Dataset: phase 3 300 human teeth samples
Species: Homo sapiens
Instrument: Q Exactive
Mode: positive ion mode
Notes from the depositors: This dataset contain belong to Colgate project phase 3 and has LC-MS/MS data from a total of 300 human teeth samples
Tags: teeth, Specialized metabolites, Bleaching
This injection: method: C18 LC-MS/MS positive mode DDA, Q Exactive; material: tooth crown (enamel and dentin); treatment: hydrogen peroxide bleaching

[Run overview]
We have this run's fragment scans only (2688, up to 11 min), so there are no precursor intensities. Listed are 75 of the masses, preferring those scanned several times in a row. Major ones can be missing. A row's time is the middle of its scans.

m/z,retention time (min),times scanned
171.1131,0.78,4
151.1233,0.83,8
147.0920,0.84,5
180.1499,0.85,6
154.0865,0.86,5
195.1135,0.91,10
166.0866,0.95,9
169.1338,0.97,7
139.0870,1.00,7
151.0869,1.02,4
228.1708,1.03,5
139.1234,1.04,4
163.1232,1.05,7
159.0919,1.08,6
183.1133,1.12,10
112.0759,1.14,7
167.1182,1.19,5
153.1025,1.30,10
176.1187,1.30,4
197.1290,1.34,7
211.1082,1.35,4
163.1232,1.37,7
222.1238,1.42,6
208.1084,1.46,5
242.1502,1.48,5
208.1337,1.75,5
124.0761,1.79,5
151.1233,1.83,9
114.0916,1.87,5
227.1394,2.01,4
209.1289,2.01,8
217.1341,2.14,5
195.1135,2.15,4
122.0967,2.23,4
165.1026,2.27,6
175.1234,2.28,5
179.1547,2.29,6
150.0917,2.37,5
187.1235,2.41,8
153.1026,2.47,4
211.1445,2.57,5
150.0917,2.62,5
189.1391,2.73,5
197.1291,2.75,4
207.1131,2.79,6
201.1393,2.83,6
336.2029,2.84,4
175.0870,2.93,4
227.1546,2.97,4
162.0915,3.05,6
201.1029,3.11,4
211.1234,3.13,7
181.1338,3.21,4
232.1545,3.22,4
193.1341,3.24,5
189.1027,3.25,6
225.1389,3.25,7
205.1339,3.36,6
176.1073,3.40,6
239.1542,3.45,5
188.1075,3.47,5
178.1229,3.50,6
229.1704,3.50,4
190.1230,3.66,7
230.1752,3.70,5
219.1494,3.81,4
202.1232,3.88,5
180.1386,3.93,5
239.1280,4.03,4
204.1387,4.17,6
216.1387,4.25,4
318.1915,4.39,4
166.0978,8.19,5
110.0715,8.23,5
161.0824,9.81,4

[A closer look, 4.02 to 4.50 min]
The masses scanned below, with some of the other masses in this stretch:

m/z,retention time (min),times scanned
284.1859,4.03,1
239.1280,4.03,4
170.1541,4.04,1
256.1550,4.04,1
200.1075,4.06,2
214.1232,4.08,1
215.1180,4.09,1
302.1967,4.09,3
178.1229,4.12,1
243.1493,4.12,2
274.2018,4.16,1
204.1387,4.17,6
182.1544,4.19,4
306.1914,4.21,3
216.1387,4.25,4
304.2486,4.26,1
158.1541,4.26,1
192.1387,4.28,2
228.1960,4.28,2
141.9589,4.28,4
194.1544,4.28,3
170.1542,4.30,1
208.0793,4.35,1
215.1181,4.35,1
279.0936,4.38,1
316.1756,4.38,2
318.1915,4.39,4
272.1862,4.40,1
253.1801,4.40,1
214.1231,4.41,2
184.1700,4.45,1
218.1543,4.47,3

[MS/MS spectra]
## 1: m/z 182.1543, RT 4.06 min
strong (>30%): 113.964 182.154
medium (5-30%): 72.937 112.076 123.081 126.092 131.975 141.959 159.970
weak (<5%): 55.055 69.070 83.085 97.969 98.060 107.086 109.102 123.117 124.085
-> Best ion formula, uncertain: C11H20NO+.

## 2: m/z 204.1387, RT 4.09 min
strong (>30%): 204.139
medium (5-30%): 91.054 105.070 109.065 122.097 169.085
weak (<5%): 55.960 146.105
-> Likely formula C13H17NO ([M+H]+, ion C13H18NO+).
Annotated peaks:
204.139: C13H18NO+ precursor
122.097: C8H12N+
109.065: C7H9O+
105.070: C8H9+
91.054: C7H7+

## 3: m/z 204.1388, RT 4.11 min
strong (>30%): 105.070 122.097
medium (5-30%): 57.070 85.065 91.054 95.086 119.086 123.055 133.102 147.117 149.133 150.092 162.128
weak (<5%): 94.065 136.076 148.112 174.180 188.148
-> Ion formula C13H18NO+; adduct and structure open.
Annotated peaks:
162.128: C11H16N+
150.092: C9H12NO+
149.133: C11H17+
148.112: C10H14N+
147.117: C11H15+
136.076: C8H10NO+
133.102: C10H13+
122.097: C8H12N+
119.086: C9H11+
105.070: C8H9+
95.086: C7H11+
94.065: C6H8N+
91.054: C7H7+
85.065: C5H9O+
57.070: C4H9+

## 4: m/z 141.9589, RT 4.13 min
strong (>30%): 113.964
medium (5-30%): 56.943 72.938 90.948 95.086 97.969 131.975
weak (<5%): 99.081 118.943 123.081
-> Likely iron adduct ion: FeC3H4NO2+.

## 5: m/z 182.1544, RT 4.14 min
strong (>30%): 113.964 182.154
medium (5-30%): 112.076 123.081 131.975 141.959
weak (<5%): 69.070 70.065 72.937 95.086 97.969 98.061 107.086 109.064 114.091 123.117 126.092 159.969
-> Best ion formula, uncertain: C11H20NO+.

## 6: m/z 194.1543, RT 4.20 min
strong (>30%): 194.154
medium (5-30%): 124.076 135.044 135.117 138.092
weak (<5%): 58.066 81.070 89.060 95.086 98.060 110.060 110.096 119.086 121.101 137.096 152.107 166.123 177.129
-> Likely formula C12H19NO ([M+H]+, ion C12H20NO+).
Candidates for C12H19NO [M+H]+, with the chance of each:
14% 1,10,10-trimethyl-3-azatricyclo[5.2.1.02,6]decan-4-one, CC1(C)C2CCC1(C)C1NC(=O)CC21
86% something else
Annotated peaks:
194.154: C12H20NO+ precursor
177.129: C12H17O+
166.123: C10H16NO+
152.107: C9H14NO+
138.092: C8H12NO+
137.096: C9H13O+
135.117: C10H15+
124.076: C7H10NO+
121.101: C9H13+
119.086: C9H11+
110.096: C7H12N+
110.060: C6H8NO+
98.060: C5H8NO+
95.086: C7H11+
81.070: C6H9+
58.066: C3H8N+

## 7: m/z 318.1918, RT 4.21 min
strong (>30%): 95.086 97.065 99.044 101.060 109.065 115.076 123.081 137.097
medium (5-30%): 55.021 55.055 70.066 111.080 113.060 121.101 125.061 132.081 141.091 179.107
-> Tentative formulas, best first: C15H28NO6+, score 0.84. The first would be C15H27NO6 as [M+H]+. Assuming C15H28NO6+: fragment formulas: 141.091 C8H13O2+, 137.097 C9H13O+, 132.081 C9H10N+, 125.061 C7H9O2+, 123.081 C8H11O+, 121.101 C9H13+, 115.076 C6H11O2+, 113.060 C6H9O2+, 111.080 C7H11O+, 109.065 C7H9O+, 101.060 C5H9O2+, 99.044 C5H7O2+, 97.065 C6H9O+, 95.086 C7H11+, 70.066 C4H8N+, 55.055 C4H7+.

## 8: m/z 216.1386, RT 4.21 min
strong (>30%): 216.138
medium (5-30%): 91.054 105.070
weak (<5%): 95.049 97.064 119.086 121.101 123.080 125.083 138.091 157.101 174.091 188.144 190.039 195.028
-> Likely formula C14H17NO ([M+H]+, ion C14H18NO+).
Annotated peaks:
216.138: C14H18NO+ precursor
188.144: C13H18N+
174.091: C11H12NO+
157.101: C12H13+
138.091: C8H12NO+
123.080: C8H11O+
121.101: C9H13+
119.086: C9H11+
105.070: C8H9+
97.064: C6H9O+
95.049: C6H7O+
91.054: C7H7+

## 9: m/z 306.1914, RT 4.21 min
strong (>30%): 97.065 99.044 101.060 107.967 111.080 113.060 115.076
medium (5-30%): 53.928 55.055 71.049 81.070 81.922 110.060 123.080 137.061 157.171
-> Tentative formulas, best first: C14H28NO6+, score 0.82. Assuming C14H28NO6+: assigned ions: 123.080 C8H11O+, 115.076 C6H11O2+, 113.060 C6H9O2+, 111.080 C7H11O+, 101.060 C5H9O2+, 99.044 C5H7O2+, 97.065 C6H9O+, 81.070 C6H9+, 71.049 C4H7O+, 55.055 C4H7+.

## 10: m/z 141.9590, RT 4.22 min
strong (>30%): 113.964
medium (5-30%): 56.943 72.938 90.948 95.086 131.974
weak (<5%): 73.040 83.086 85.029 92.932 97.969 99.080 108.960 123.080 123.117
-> Likely iron adduct ion: FeC3H4NO2+.

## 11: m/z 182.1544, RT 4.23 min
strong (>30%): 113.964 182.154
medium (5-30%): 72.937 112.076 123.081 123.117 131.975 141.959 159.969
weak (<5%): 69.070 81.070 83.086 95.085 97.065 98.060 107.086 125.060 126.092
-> Best ion formula, uncertain: C11H20NO+.

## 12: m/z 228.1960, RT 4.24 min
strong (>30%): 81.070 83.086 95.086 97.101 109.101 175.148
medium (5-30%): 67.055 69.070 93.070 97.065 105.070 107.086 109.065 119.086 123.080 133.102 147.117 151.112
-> Ion formula C13H26NO2+; adduct and structure open. Likely class: Fatty Acyls.
Annotated peaks:
175.148: C13H19+
151.112: C10H15O+
147.117: C11H15+
133.102: C10H13+
123.080: C8H11O+
119.086: C9H11+
109.101: C8H13+
109.065: C7H9O+
107.086: C8H11+
105.070: C8H9+
97.101: C7H13+
97.065: C6H9O+
95.086: C7H11+
93.070: C7H9+
83.086: C6H11+
81.070: C6H9+
69.070: C5H9+
67.055: C5H7+

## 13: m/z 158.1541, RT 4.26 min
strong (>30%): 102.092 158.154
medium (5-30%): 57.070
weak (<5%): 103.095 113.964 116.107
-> Likely formula C9H19NO ([M+H]+, ion C9H20NO+).
Annotated peaks:
158.154: C9H20NO+ precursor
102.092: C5H12NO+
57.070: C4H9+

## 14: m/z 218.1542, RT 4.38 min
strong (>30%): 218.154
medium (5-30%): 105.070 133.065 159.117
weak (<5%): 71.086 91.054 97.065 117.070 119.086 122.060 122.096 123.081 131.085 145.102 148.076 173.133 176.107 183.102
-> Ion formula C14H20NO+; adduct and structure open.
Annotated peaks:
218.154: C14H20NO+ precursor
176.107: C11H14NO+
173.133: C13H17+
159.117: C12H15+
148.076: C9H10NO+
145.102: C11H13+
133.065: C9H9O+
131.085: C10H11+
123.081: C8H11O+
122.096: C8H12N+
122.060: C7H8NO+
119.086: C9H11+
117.070: C9H9+
105.070: C8H9+
97.065: C6H9O+
91.054: C7H7+
71.086: C5H11+

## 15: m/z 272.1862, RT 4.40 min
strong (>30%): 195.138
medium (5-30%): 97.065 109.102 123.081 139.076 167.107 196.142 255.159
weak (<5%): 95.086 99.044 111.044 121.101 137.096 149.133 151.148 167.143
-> Ion formula C14H26NO4+; adduct and structure open.
Annotated peaks:
255.159: C14H23O4+
195.138: C12H19O2+
167.107: C10H15O2+
139.076: C8H11O2+
137.096: C9H13O+
123.081: C8H11O+
111.044: C6H7O2+
109.102: C8H13+
97.065: C6H9O+

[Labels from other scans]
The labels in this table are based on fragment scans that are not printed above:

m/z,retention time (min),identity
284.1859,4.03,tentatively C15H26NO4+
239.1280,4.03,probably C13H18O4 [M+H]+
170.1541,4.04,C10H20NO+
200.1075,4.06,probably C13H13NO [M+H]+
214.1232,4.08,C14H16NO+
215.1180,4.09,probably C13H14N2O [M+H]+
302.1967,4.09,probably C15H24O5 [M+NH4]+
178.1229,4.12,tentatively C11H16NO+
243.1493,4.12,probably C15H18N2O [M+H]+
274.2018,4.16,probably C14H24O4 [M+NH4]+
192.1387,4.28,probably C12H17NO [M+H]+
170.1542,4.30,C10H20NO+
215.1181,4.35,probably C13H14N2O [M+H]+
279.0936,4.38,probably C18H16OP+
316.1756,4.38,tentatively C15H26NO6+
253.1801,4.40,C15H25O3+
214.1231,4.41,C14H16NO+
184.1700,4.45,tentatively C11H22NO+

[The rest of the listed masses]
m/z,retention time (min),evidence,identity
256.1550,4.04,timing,probably [M+NH4]+ of the molecule that gives 239.1280 (C13H18O4)
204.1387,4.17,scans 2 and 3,probably C13H17NO [M+H]+
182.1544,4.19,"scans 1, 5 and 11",tentatively C11H20NO+
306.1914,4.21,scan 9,unassigned
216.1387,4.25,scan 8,probably C14H17NO [M+H]+
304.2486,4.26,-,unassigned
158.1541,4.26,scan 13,probably C9H19NO [M+H]+
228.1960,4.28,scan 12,C13H26NO2+
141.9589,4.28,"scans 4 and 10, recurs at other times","probably an iron adduct ion (perhaps background, or a peak's tail)"
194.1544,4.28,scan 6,probably C12H19NO [M+H]+
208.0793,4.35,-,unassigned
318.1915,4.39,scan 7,unassigned
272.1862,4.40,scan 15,C14H26NO4+
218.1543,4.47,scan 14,C14H20NO+

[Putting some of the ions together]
- At 4.03 min, 2 masses probably come from one molecule, C13H18O4: 239.1280 [M+H]+ and 256.1550 [M+NH4]+.